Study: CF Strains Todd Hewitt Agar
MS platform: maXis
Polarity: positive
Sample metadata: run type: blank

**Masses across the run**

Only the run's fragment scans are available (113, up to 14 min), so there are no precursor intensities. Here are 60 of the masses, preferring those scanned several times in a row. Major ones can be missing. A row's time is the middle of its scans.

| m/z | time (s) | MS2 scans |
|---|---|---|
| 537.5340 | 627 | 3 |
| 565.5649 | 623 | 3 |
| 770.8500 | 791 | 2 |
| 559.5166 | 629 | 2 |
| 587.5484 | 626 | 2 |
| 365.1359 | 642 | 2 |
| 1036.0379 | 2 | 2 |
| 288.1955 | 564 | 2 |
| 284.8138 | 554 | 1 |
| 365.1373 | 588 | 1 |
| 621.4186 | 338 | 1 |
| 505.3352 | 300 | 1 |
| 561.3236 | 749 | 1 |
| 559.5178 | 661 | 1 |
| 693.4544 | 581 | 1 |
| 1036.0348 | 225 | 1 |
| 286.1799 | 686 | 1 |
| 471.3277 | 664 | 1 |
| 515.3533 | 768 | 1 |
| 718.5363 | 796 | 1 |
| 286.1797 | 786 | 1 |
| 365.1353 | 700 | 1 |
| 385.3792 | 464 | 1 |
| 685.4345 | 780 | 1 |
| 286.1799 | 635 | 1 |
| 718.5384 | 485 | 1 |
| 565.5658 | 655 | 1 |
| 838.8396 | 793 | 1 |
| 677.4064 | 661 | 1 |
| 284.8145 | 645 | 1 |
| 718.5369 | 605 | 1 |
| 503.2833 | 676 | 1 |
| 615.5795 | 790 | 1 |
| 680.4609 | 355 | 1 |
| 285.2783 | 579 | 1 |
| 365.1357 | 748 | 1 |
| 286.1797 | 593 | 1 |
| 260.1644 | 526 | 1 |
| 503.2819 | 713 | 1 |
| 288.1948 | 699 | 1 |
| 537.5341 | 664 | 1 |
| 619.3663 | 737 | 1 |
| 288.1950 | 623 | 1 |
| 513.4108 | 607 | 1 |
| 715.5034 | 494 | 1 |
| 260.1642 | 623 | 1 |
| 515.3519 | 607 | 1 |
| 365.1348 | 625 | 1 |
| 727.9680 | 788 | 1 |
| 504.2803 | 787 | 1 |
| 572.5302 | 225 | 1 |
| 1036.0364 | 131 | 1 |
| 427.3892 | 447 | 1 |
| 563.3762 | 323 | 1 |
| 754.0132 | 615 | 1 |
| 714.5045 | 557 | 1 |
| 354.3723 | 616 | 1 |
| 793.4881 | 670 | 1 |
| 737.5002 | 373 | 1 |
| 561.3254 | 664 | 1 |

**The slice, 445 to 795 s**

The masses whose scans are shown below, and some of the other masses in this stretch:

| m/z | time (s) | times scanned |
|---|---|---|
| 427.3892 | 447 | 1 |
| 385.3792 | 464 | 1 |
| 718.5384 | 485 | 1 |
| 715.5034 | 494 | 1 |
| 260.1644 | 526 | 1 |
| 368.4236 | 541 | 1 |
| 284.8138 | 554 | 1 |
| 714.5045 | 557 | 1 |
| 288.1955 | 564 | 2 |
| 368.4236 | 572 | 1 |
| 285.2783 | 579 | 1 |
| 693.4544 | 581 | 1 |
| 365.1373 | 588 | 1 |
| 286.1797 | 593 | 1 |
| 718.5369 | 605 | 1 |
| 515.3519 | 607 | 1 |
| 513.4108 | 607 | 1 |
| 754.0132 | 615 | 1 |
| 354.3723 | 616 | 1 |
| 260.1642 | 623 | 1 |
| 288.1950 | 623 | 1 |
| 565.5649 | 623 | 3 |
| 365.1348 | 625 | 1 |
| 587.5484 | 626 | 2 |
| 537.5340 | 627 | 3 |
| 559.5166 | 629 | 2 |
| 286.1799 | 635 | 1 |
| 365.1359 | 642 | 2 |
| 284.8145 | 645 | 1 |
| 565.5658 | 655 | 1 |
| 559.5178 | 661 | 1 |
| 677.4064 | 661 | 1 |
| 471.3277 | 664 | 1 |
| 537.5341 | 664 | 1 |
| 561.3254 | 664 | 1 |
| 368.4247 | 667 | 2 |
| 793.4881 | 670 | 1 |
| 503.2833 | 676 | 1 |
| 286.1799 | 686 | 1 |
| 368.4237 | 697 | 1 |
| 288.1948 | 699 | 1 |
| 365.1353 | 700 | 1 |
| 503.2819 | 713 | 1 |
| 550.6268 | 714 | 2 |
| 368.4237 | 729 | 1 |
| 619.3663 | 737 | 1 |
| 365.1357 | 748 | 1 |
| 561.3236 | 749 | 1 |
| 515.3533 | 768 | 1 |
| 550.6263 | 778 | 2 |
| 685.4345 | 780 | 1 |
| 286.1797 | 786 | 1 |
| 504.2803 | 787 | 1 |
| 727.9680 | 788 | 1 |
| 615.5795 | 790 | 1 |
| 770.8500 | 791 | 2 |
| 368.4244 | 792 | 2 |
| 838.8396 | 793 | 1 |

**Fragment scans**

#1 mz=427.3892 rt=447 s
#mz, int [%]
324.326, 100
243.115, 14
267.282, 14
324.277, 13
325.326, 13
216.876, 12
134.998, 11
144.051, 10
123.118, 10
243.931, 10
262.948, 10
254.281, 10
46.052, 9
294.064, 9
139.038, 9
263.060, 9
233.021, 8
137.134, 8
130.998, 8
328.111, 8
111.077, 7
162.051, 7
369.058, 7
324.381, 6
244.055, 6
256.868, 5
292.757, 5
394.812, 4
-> Ion C25H51N2O3+, likely [M+H]+ of C25H50N2O3; structure open.
Fragment ions: 123.118 C9H15+; 139.038 C7H7O3+; 324.326 C21H42NO+ loss of C4H9NO2
Ranked candidates for C25H50N2O3 [M+H]+: carboxymethyl-dimethyl-[3-(octadecanoylamino)propyl]azanium, CCCCCCCCCCCCCCCCCC(=O)NCCC[N+](C)(C)CC(=O)[O-] 0.38; CC(C)CCCCCCCCCCCCCCC(=O)NCCC[N+](C)(C)CC(=O)[O-] 0.07; other 0.55

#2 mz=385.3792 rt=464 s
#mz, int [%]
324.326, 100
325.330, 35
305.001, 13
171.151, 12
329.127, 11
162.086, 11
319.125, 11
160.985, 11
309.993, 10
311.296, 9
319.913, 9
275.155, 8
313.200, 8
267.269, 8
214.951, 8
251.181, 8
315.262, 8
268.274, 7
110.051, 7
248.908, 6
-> Best ion formula, uncertain: C23H49N2O2+. This scan alone may not settle the call.
Fragment ions: 267.269 C18H35O+ loss of C5H14N2O; 324.326 C21H42NO+ loss of C2H7NO

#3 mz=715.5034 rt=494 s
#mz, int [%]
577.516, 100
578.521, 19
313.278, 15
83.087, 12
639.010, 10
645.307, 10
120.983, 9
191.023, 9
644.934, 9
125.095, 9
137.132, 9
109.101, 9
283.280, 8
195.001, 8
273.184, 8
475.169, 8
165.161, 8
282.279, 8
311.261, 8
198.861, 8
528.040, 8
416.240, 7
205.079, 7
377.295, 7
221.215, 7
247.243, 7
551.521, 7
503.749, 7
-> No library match. No formula scored well. Fragments with one fitting formula: 109.101 C8H13+.

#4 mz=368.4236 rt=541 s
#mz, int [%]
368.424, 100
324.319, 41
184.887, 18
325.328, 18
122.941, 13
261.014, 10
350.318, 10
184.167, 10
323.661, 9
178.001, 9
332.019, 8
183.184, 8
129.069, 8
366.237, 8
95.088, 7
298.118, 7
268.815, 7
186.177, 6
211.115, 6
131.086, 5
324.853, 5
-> Best ion formula, uncertain: C25H54N+. This scan alone may not settle the call. Much of the strong signal is not assigned to this ion.

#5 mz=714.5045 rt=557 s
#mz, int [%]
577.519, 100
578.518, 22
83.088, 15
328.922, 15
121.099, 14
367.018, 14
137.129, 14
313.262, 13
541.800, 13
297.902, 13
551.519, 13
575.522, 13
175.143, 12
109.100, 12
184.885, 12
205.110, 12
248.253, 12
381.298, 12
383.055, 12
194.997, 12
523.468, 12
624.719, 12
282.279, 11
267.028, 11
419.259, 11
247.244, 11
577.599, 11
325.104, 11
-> Best ion formula, uncertain: C39H73NO8P+. This scan alone may not settle the call.

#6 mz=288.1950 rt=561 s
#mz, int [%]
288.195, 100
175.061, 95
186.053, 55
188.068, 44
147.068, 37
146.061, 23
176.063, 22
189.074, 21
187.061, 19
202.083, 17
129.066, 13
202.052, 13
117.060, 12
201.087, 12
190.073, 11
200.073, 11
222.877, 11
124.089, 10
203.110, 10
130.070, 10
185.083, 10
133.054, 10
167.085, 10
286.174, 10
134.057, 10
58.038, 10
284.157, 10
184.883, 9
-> Composition C18H26NO2+; not identified further.

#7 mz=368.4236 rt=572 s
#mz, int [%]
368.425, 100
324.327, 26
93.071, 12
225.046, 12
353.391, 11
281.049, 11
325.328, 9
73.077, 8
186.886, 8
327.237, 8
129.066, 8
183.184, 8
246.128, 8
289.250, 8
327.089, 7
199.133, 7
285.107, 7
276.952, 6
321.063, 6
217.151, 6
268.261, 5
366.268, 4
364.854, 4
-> Best ion formula, uncertain: C25H54N+. This scan alone may not settle the call.

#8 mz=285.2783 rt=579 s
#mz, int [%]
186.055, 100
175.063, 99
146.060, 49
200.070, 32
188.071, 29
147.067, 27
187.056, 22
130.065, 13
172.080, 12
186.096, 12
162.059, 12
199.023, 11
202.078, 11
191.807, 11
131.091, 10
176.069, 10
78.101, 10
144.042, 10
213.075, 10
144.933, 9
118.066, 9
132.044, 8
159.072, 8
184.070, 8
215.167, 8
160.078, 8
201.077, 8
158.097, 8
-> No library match. No formula scored well.

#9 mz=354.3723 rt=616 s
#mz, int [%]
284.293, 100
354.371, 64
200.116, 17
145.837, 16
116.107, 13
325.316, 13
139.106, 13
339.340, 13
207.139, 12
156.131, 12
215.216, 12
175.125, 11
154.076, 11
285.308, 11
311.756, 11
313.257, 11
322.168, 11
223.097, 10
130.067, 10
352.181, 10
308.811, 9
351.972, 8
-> Composition C23H48NO+; not identified further. This scan alone may not settle the call.

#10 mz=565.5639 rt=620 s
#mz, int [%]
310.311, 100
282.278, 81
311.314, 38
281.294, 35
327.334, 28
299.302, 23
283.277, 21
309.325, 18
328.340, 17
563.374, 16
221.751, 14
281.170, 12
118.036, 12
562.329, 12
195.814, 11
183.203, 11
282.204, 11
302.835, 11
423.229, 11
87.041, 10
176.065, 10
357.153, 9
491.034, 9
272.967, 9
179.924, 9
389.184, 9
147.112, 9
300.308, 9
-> [M+H]+ of C36H72N2O2; a weak lead is N-[2-(hexadecanoylamino)ethyl]octadecanamide, CCCCCCCCCCCCCCCCCC(=O)NCCNC(=O)CCCCCCCCCCCCCCC or something close to it. This scan alone may not settle the call.
Fragment ions: 147.112 C6H15N2O2+; 281.294 C18H37N2+; 282.278 C18H36NO+; 299.302 C18H39N2O+; 309.325 C20H41N2+; 310.311 C20H40NO+; 327.334 C20H43N2O+

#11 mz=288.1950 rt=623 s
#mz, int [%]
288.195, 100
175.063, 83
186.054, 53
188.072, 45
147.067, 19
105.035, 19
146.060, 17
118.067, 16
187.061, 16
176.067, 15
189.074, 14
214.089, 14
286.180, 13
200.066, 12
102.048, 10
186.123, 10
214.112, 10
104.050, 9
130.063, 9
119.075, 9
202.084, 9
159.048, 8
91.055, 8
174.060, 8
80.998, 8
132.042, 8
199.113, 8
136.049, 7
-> Composition C18H26NO2+; not identified further.

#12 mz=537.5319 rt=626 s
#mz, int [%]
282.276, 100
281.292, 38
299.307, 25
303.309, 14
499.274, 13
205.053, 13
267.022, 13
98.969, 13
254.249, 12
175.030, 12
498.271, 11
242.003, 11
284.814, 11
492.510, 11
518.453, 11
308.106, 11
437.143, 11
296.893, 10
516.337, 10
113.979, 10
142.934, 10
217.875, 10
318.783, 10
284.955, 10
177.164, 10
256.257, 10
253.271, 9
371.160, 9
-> Best ion formula, uncertain: C34H69N2O2+. This scan alone may not settle the call. Much of the strong signal is not assigned to this ion.

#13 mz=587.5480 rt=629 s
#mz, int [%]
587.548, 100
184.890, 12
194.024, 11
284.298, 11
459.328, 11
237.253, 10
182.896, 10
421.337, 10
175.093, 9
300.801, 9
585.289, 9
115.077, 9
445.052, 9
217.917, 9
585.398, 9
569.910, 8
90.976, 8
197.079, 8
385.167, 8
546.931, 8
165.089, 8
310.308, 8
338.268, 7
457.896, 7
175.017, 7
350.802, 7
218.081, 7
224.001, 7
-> Elutes with scan 10, and the two masses fit one molecule, C36H72N2O2, as [M+H]+ there and [M+Na]+ here. The ion is then C36H72N2NaO2+.

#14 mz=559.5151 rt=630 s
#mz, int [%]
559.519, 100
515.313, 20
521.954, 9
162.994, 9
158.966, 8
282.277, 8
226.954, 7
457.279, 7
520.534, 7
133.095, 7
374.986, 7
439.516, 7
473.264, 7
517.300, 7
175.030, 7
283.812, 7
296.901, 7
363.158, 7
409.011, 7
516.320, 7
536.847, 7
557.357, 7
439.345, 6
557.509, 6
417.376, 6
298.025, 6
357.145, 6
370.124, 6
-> Best ion formula, uncertain: C34H68N2NaO2+. Another ion of the same compound would help confirm this.

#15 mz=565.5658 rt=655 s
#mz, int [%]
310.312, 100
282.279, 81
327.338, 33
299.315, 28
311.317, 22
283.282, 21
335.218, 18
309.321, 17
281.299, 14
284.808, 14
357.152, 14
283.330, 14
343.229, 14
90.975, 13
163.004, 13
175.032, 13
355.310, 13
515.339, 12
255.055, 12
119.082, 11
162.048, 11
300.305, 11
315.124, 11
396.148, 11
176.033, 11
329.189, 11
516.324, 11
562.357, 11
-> Best ion formula, uncertain: C36H73N2O2+.

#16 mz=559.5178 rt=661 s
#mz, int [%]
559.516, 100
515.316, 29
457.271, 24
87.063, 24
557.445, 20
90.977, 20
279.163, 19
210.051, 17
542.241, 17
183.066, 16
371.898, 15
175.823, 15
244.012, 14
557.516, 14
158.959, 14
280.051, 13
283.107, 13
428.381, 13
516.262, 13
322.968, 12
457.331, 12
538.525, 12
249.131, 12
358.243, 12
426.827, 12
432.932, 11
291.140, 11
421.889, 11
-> Best ion formula, uncertain: C34H68N2NaO2+. Another ion of the same compound would help confirm this. Much of the strong signal is not assigned to this ion.

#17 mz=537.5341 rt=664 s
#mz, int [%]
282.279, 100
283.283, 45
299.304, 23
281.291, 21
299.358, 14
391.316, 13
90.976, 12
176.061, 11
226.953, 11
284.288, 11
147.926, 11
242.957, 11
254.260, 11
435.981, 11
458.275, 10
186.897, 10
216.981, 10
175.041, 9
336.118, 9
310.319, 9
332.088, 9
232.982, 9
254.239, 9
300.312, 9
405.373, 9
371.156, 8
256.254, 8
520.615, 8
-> Best ion formula, uncertain: C34H69N2O2+. Much of the strong signal is not assigned to this ion.

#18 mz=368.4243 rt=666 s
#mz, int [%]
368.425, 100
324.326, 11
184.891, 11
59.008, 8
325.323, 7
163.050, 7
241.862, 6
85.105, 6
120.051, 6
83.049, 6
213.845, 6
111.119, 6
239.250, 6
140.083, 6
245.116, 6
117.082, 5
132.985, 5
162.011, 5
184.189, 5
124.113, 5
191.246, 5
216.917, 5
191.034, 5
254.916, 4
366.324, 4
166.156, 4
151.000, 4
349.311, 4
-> Best ion formula, uncertain: C25H54N+. This scan alone may not settle the call.

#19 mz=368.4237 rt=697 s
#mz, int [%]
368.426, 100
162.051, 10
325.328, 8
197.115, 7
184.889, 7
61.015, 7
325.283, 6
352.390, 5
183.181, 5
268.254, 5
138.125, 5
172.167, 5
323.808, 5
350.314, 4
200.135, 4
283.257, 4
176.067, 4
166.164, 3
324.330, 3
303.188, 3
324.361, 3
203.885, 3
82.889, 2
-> Composition C25H54N+; not identified further. This scan alone may not settle the call.

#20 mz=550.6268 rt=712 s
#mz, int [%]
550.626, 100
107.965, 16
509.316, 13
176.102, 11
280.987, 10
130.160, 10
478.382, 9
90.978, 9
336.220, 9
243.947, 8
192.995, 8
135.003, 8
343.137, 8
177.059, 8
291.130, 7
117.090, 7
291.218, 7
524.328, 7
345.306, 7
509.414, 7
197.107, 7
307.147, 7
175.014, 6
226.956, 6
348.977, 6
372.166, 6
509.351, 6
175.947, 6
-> Best ion formula, uncertain: C38H80N+. This scan alone may not settle the call.

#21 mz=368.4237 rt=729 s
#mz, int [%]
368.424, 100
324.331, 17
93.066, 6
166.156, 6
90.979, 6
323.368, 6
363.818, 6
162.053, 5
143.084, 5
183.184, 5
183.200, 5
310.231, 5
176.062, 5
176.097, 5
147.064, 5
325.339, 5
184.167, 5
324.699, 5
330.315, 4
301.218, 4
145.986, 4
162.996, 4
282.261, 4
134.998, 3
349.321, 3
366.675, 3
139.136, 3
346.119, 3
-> Best ion formula, uncertain: C25H54N+. This scan alone may not settle the call.

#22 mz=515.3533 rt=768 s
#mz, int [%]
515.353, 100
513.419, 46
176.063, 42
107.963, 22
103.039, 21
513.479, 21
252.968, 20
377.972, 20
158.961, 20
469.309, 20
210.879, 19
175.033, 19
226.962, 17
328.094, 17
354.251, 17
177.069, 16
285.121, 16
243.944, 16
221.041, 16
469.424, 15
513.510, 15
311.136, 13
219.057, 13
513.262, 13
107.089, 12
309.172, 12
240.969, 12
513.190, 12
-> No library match. No formula scored well. Neutral losses: C2H6O to 469.309. Fragments with one fitting formula: 103.039 C4H7O3+.

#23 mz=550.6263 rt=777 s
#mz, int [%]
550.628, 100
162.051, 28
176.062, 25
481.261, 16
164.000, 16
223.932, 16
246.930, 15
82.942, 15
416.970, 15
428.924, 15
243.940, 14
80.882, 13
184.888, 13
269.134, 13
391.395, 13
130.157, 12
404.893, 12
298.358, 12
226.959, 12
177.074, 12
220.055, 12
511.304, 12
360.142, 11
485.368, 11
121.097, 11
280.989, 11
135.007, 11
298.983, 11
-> Best ion formula, uncertain: C38H80N+. This scan alone may not settle the call. Much of the strong signal is not assigned to this ion.

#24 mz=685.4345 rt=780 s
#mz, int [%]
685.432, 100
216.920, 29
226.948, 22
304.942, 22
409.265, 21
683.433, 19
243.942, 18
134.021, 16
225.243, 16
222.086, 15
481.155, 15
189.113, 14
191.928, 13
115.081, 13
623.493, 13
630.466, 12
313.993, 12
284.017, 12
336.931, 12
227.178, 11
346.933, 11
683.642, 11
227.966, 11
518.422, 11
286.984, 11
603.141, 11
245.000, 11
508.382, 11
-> Composition C42H63NaO4P+; not identified further. Another ion of the same compound would help confirm this. Much of the strong signal is not assigned to this ion.

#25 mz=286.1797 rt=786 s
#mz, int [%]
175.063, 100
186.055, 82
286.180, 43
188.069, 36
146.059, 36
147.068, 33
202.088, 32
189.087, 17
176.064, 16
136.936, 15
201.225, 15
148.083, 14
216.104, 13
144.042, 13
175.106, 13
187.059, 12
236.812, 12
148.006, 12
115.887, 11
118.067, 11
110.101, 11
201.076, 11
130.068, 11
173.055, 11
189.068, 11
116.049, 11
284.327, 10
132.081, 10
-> Ion C18H24NO2+, likely [M+H]+ of C18H23NO2; structure open.
Fragment ions: 116.049 C8H6N+ loss of C10H18O2; 132.081 C9H10N+ loss of C9H14O2; 146.059 C9H8NO+ loss of C9H16O; 186.055 C11H8NO2+ loss of C7H16; 188.069 C11H10NO2+ loss of C7H14; 286.180 C18H24NO2+ precursor
Ranked candidates for C18H23NO2 [M+H]+: 1-hydroxy-2-(non-1-en-1-yl)quinolin-4-one, CCCCCCCC=Cc1cc(=O)c2ccccc2n1O 0.20; 3-(3-cyclohexylpropyl)-4-hydroxy-1H-quinolin-2-one, O=c1[nH]c2ccccc2c(O)c1CCCC1CCCCC1 0.03; other 0.77

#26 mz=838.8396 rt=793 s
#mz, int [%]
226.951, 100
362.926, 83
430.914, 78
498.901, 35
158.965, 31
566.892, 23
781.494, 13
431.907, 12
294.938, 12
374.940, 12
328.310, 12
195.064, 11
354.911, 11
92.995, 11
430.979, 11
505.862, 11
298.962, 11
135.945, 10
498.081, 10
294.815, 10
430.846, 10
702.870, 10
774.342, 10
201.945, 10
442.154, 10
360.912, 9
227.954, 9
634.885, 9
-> Reads as salt cluster ion. This scan alone may not settle the call.

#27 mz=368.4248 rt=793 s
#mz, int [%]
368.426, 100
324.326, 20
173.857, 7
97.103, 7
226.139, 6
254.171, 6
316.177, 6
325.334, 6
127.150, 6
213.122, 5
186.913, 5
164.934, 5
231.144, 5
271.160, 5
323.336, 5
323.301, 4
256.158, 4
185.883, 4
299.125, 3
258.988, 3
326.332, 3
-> Best ion formula, uncertain: C25H54N+. This scan alone may not settle the call.

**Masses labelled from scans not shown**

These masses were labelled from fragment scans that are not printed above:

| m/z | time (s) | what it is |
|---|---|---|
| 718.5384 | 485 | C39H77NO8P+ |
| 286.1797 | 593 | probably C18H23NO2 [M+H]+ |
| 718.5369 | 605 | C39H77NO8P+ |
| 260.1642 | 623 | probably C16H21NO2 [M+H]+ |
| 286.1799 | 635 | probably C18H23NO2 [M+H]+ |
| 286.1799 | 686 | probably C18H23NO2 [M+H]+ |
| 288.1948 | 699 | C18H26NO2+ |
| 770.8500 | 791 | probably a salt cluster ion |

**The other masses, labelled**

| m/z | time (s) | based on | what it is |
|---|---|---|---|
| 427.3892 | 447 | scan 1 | probably C25H50N2O3 [M+H]+ |
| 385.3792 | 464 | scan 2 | tentatively C23H49N2O2+ |
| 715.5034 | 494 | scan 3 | unlabelled |
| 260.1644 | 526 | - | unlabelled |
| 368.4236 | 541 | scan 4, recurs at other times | tentatively C25H54N+ (the spectrum may be mixed) (perhaps background, or a peak's tail) |
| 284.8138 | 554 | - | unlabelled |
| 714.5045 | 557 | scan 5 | tentatively C39H73NO8P+ |
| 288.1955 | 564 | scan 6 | probably C18H26NO2+ |
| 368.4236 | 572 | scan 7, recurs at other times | tentatively C25H54N+ (perhaps background, or a peak's tail) |
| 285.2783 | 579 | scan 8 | unlabelled |
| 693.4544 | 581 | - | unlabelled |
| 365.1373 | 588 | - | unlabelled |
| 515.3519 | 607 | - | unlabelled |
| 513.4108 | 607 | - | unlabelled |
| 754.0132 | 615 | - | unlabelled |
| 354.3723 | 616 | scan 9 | probably C23H48NO+ |
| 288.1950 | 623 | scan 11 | probably C18H26NO2+ |
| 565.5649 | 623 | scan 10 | tentatively N-[2-(hexadecanoylamino)ethyl]octadecanamide or an isomer, C36H72N2O2 [M+H]+, usually a lab contaminant |
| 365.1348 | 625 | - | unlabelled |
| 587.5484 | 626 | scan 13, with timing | probably [M+Na]+ of the molecule that gives 565.5649 (tentatively N-[2-(hexadecanoylamino)ethyl]octadecanamide or an isomer), usually a lab contaminant |
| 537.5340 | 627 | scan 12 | tentatively C34H69N2O2+ (the spectrum may be mixed) |
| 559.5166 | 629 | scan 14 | tentatively C34H68N2NaO2+ |
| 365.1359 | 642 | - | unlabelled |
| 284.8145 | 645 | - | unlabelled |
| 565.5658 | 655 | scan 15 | tentatively C36H73N2O2+ |
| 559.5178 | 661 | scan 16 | tentatively C34H68N2NaO2+ (the spectrum may be mixed) |
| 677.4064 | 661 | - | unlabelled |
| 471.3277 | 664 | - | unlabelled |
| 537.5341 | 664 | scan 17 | tentatively C34H69N2O2+ (the spectrum may be mixed) |
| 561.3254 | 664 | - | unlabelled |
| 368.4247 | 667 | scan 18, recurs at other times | tentatively C25H54N+ (perhaps background, or a peak's tail) |
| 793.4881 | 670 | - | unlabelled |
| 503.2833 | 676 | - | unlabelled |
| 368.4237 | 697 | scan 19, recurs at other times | probably C25H54N+ (perhaps background, or a peak's tail) |
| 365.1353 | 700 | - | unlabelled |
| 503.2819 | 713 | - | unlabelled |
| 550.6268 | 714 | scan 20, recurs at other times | tentatively C38H80N+ (perhaps background, or a peak's tail) |
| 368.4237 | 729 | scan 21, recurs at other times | tentatively C25H54N+ (perhaps background, or a peak's tail) |
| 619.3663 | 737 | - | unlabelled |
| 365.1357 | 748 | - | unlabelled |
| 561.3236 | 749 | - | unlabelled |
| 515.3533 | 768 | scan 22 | unlabelled |
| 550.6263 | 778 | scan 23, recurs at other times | tentatively C38H80N+ (the spectrum may be mixed) (perhaps background, or a peak's tail) |
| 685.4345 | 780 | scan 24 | probably C42H63NaO4P+ (the spectrum may be mixed) |
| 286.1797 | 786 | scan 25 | probably C18H23NO2 [M+H]+ |
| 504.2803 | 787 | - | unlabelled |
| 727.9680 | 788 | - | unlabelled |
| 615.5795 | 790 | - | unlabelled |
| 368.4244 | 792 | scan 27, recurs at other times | tentatively C25H54N+ (perhaps background, or a peak's tail) |
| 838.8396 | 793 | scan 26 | probably a salt cluster ion |

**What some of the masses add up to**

- At 623 s, 2 masses probably come from one molecule, tentatively N-[2-(hexadecanoylamino)ethyl]octadecanamide or an isomer (C36H72N2O2), usually a lab contaminant: 565.5649 [M+H]+ and 587.5484 [M+Na]+.